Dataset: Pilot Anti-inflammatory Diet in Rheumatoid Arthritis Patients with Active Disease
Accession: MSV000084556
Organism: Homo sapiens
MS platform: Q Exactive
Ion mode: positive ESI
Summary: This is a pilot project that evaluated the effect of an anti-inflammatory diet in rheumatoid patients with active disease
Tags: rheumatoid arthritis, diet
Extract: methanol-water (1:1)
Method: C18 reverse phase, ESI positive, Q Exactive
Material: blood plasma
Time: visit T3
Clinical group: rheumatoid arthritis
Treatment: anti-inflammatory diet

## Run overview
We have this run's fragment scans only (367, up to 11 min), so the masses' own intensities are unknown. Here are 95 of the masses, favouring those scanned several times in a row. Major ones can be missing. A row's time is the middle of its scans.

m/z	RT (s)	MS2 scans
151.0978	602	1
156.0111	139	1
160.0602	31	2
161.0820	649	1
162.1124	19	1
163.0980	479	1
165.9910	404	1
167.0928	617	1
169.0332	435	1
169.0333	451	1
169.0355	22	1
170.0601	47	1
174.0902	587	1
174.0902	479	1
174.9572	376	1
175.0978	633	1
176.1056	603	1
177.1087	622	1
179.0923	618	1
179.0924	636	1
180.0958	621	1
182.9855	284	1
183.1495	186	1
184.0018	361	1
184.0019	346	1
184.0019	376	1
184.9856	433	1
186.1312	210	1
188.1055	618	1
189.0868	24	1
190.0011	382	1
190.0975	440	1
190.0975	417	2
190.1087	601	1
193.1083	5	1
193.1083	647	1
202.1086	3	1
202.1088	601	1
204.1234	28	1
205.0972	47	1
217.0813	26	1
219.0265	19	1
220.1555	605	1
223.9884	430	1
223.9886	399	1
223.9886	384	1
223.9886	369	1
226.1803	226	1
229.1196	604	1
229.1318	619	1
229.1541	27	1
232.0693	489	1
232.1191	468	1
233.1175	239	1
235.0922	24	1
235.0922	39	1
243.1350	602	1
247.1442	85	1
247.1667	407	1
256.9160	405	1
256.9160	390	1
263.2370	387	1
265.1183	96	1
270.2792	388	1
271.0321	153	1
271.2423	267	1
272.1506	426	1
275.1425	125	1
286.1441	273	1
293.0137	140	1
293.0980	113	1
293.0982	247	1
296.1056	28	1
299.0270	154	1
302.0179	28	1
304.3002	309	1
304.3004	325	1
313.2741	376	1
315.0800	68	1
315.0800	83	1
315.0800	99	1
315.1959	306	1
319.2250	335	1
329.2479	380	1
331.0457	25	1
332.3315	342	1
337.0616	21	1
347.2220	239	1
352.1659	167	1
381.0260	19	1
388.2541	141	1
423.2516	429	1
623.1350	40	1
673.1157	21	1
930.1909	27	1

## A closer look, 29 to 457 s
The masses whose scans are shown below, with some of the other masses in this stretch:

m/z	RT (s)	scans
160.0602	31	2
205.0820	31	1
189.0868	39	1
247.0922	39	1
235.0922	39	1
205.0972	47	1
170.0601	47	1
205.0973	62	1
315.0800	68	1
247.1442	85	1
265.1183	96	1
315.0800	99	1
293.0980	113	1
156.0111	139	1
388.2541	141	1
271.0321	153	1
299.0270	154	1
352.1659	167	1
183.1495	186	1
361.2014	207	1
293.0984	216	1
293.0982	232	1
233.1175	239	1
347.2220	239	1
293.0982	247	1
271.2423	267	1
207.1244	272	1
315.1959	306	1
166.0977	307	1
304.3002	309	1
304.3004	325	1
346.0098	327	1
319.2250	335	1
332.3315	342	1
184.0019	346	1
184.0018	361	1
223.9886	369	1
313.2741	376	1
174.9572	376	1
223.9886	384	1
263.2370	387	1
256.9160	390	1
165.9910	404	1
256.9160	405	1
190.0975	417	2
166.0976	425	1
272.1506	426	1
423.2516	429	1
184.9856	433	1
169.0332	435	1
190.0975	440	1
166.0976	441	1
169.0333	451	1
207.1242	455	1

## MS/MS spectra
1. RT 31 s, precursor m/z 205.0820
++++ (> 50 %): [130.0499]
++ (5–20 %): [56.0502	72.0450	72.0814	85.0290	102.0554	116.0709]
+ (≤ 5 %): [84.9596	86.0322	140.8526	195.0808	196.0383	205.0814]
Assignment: C7H13N2O5+; most likely C7H12N2O5 as [M+H]+. No structure assigned.
Fragment ions:
- 56.0502 C3H6N+
- 72.0450 C3H6NO+
- 72.0814 C4H10N+
- 85.0290 C4H5O2+
- 102.0554 C4H8NO2+
- 116.0709 C5H10NO2+
- 130.0499 C5H8NO3+
- 205.0814 precursor

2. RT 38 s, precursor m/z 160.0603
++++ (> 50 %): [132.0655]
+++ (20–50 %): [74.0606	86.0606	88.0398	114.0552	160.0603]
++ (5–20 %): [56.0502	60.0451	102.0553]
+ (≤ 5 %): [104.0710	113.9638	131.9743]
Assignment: Ion formula C6H10NO4+; adduct and structure open. May be an in-source fragment.
Fragment ions:
- 56.0502 C3H6N+
- 60.0451 C2H6NO+
- 74.0606 C3H8NO+
- 86.0606 C4H8NO+
- 88.0398 C3H6NO2+
- 102.0553 C4H8NO2+
- 114.0552 C5H8NO2+
- 132.0655 C5H10NO3+
- 160.0603 precursor

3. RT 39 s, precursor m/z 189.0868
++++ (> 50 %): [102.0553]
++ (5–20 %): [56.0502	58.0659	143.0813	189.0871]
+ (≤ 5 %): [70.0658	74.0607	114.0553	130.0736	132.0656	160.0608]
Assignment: Ion formula C7H13N2O4+; adduct and structure open. Class: Carboxylic acids and derivatives. May be an in-source fragment.
Fragment ions:
- 56.0502 C3H6N+
- 58.0659 C3H8N+
- 102.0553 C4H8NO2+
- 143.0813 C6H11N2O2+
- 189.0871 precursor

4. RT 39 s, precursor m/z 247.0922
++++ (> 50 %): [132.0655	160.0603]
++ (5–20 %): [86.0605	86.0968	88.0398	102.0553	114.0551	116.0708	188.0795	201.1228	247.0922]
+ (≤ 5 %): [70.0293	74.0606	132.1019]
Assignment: Ion formula C9H15N2O6+; adduct and structure open.
Fragment ions:
- 74.0606 C3H8NO+
- 86.0605 C4H8NO+
- 86.0968 C5H12N+
- 88.0398 C3H6NO2+
- 102.0553 C4H8NO2+
- 114.0551 C5H8NO2+
- 116.0708 C5H10NO2+
- 132.0655 C5H10NO3+
- 132.1019 C6H14NO2+
- 160.0603 C6H10NO4+
- 247.0922 precursor
Structure candidates, most likely first:
- O=C(O)CN(CO)CCN(CC(=O)O)CC(=O)O as [M+H-H2O]+: 0.17
- C=[N+](CCN(CC(=O)O)CC(=O)O)CC(=O)O as [M]+: 0.06
- none of these: 0.77

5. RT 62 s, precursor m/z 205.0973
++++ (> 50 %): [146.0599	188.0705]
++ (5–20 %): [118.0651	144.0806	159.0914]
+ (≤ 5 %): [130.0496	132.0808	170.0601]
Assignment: [M+H]+, C11H12N2O2, NC(Cc1c[nH]c2ccccc12)C(=O)O, Tryptophan [level 2] Could also be O=C(O)CNCc1c[nH]c2ccccc12.
Fragment ions:
- 118.0651 C8H8N+
- 132.0808 C9H10N+
- 144.0806 C10H10N+
- 146.0599 C9H8NO+
- 159.0914 C10H11N2+
- 170.0601 C11H8NO+
- 188.0705 C11H10NO2+

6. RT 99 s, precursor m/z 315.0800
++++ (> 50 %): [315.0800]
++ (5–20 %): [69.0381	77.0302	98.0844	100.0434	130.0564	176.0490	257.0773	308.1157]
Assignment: Ion formula C10H16N2NaO8+; adduct and structure open. This ion alone may not settle the call.

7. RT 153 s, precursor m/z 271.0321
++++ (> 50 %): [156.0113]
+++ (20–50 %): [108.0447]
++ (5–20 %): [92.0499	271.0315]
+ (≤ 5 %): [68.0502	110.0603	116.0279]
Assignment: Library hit: sulfamethizole; C9H10N4O2S2; [M+H]+; Cc1nnc(NS(=O)(=O)c2ccc(N)cc2)s1.
Fragment ions:
- 92.0499 C6H6N+
- 108.0447 C6H6NO+
- 110.0603 C6H8NO+
- 116.0279 C3H6N3S+
- 156.0113 C6H6NO2S+
- 271.0315 precursor

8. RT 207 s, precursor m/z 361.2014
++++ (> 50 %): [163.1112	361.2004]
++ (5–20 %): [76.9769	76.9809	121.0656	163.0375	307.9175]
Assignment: Best ion formula, uncertain: C21H29O5+.
Fragment ions:
- 121.0656 C8H9O+
- 163.1112 C11H15O+
- 361.2004 precursor

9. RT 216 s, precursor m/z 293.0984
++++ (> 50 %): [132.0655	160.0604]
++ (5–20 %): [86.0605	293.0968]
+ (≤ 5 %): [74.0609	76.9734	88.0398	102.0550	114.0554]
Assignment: Neutral formula C10H16N2O8 ([M+H]+); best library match EDTA, SMILES O=C(O)CN(CCN(CC(=O)O)CC(=O)O)CC(=O)O.
Fragment ions:
- 74.0609 C3H8NO+
- 86.0605 C4H8NO+
- 88.0398 C3H6NO2+
- 102.0550 C4H8NO2+
- 114.0554 C5H8NO2+
- 132.0655 C5H10NO3+
- 160.0604 C6H10NO4+
- 293.0968 precursor

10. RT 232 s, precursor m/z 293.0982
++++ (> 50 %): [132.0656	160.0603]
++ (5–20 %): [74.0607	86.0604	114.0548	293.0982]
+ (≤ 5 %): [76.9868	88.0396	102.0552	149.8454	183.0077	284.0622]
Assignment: [M+H]+, C10H16N2O8, O=C(O)CN(CCN(CC(=O)O)CC(=O)O)CC(=O)O, EDTA [level 2].
Fragment ions:
- 74.0607 C3H8NO+
- 86.0604 C4H8NO+
- 88.0396 C3H6NO2+
- 102.0552 C4H8NO2+
- 114.0548 C5H8NO2+
- 132.0656 C5H10NO3+
- 160.0603 C6H10NO4+
- 293.0982 precursor

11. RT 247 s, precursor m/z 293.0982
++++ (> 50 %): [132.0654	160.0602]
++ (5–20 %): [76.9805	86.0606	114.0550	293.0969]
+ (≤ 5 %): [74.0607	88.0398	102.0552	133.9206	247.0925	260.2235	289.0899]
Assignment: EDTA, C10H16N2O8, [M+H]+, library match (level 2). SMILES O=C(O)CN(CCN(CC(=O)O)CC(=O)O)CC(=O)O.
Fragment ions:
- 74.0607 C3H8NO+
- 86.0606 C4H8NO+
- 88.0398 C3H6NO2+
- 102.0552 C4H8NO2+
- 114.0550 C5H8NO2+
- 132.0654 C5H10NO3+
- 160.0602 C6H10NO4+
- 247.0925 C9H15N2O6+
- 293.0969 precursor

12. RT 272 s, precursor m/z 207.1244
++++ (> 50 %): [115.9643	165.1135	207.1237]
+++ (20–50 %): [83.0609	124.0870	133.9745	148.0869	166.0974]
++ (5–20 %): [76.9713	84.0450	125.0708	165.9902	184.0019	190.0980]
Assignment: Ion formula C10H15N4O+; adduct and structure open.
Fragment ions:
- 83.0609 C4H7N2+
- 84.0450 C4H6NO+
- 124.0870 C6H10N3+
- 125.0708 C6H9N2O+
- 148.0869 C8H10N3+
- 165.1135 C8H13N4+
- 166.0974 C8H12N3O+
- 190.0980 C10H12N3O+
- 207.1237 precursor

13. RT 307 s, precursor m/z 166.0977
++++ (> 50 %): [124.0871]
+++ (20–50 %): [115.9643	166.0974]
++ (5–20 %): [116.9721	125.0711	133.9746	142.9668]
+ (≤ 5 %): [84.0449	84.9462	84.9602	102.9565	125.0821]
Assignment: C8H12N3O+; most likely C8H11N3O as [M+H]+. No structure assigned.
Fragment ions:
- 84.0449 C4H6NO+
- 124.0871 C6H10N3+
- 125.0711 C6H9N2O+
- 166.0974 precursor

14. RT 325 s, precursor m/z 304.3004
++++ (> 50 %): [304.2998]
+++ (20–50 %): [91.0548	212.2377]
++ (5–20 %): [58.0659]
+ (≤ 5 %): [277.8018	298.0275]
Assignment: Benzododecinium, CCCCCCCCCCCC[N+](C)(C)Cc1ccccc1 or a close isomer (C21H38N, [M]+).
Fragment ions:
- 58.0659 C3H8N+
- 91.0548 C7H7+
- 212.2377 C14H30N+
- 304.2998 precursor

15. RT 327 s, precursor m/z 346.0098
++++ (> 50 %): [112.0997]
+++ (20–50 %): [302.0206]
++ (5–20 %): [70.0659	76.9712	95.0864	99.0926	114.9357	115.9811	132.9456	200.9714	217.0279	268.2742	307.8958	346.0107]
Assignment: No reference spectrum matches. No confident formula. Neutral losses: CO2 to 302.0206.

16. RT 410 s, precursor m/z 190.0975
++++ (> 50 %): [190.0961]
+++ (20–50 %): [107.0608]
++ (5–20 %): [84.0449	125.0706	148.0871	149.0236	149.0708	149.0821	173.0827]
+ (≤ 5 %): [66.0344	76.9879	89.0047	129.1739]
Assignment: Ion formula C10H12N3O+; adduct and structure open.
Fragment ions:
- 66.0344 C4H4N+
- 84.0449 C4H6NO+
- 107.0608 C6H7N2+
- 125.0706 C6H9N2O+
- 148.0871 C8H10N3+
- 149.0708 C8H9N2O+
- 190.0961 precursor

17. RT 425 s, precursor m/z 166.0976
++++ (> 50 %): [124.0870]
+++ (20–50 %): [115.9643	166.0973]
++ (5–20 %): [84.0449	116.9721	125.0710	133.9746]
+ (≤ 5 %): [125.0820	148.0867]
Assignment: C8H12N3O+; most likely C8H11N3O as [M+H]+. No structure assigned.
Fragment ions:
- 84.0449 C4H6NO+
- 124.0870 C6H10N3+
- 125.0710 C6H9N2O+
- 166.0973 precursor

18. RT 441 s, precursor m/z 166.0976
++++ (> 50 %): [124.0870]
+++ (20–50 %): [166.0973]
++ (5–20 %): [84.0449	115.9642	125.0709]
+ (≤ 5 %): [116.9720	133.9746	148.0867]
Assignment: Ion formula C8H12N3O+; adduct and structure open. Class: Organonitrogen compounds.
Fragment ions:
- 84.0449 C4H6NO+
- 124.0870 C6H10N3+
- 125.0709 C6H9N2O+
- 166.0973 precursor

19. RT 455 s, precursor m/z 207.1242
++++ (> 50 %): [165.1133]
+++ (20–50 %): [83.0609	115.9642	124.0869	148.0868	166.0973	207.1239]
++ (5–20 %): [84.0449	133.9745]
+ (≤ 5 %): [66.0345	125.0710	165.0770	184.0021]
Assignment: Ion formula C10H15N4O+; adduct and structure open.
Fragment ions:
- 83.0609 C4H7N2+
- 84.0449 C4H6NO+
- 124.0869 C6H10N3+
- 148.0868 C8H10N3+
- 165.1133 C8H13N4+
- 166.0973 C8H12N3O+
- 207.1239 precursor

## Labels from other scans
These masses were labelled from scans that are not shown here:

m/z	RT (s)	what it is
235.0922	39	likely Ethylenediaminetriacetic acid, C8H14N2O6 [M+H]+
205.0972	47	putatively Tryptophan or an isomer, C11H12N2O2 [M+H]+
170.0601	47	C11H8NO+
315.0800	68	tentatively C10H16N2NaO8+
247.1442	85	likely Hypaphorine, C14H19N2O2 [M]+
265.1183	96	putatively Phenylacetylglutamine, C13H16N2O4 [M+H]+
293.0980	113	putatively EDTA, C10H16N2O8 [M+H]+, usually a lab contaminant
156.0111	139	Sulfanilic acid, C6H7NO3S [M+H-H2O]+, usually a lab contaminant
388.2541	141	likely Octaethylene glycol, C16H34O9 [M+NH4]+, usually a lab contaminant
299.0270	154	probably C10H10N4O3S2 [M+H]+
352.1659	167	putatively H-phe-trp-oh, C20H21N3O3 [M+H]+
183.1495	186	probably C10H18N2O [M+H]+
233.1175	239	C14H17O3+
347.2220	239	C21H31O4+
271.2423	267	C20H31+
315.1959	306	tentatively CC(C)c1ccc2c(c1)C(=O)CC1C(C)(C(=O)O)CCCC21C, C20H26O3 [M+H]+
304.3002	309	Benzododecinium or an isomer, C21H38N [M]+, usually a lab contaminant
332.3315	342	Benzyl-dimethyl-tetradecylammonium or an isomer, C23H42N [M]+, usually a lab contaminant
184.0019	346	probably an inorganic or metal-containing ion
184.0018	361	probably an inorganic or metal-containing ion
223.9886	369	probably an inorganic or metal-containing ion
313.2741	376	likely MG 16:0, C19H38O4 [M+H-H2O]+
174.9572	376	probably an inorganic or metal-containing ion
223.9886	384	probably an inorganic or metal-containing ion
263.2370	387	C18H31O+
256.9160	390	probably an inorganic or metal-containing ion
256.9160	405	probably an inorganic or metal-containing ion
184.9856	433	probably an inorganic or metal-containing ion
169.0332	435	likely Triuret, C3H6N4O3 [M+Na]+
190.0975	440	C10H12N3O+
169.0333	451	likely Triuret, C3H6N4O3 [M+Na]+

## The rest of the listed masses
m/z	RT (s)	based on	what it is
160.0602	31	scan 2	C6H10NO4+
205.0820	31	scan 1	probably C7H12N2O5 [M+H]+
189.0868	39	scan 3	C7H13N2O4+
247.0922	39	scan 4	C9H15N2O6+
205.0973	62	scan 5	putatively Tryptophan or an isomer, C11H12N2O2 [M+H]+
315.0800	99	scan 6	probably C10H16N2NaO8+
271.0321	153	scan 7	putatively sulfamethizole, C9H10N4O2S2 [M+H]+, often an added standard
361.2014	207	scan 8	tentatively C21H29O5+
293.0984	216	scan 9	putatively EDTA, C10H16N2O8 [M+H]+, usually a lab contaminant
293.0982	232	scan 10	putatively EDTA, C10H16N2O8 [M+H]+, usually a lab contaminant
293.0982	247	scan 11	putatively EDTA, C10H16N2O8 [M+H]+, usually a lab contaminant
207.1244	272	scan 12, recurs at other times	C10H15N4O+ (perhaps background, or a peak's tail)
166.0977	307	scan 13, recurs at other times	probably C8H11N3O [M+H]+ (perhaps background, or a peak's tail)
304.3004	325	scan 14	Benzododecinium or an isomer, C21H38N [M]+, usually a lab contaminant
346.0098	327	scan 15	unlabelled
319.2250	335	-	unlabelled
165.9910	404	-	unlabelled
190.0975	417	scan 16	C10H12N3O+
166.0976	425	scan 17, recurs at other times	probably C8H11N3O [M+H]+ (perhaps background, or a peak's tail)
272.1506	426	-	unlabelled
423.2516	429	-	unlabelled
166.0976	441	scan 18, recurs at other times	C8H12N3O+ (perhaps background, or a peak's tail)
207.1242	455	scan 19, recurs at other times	C10H15N4O+ (perhaps background, or a peak's tail)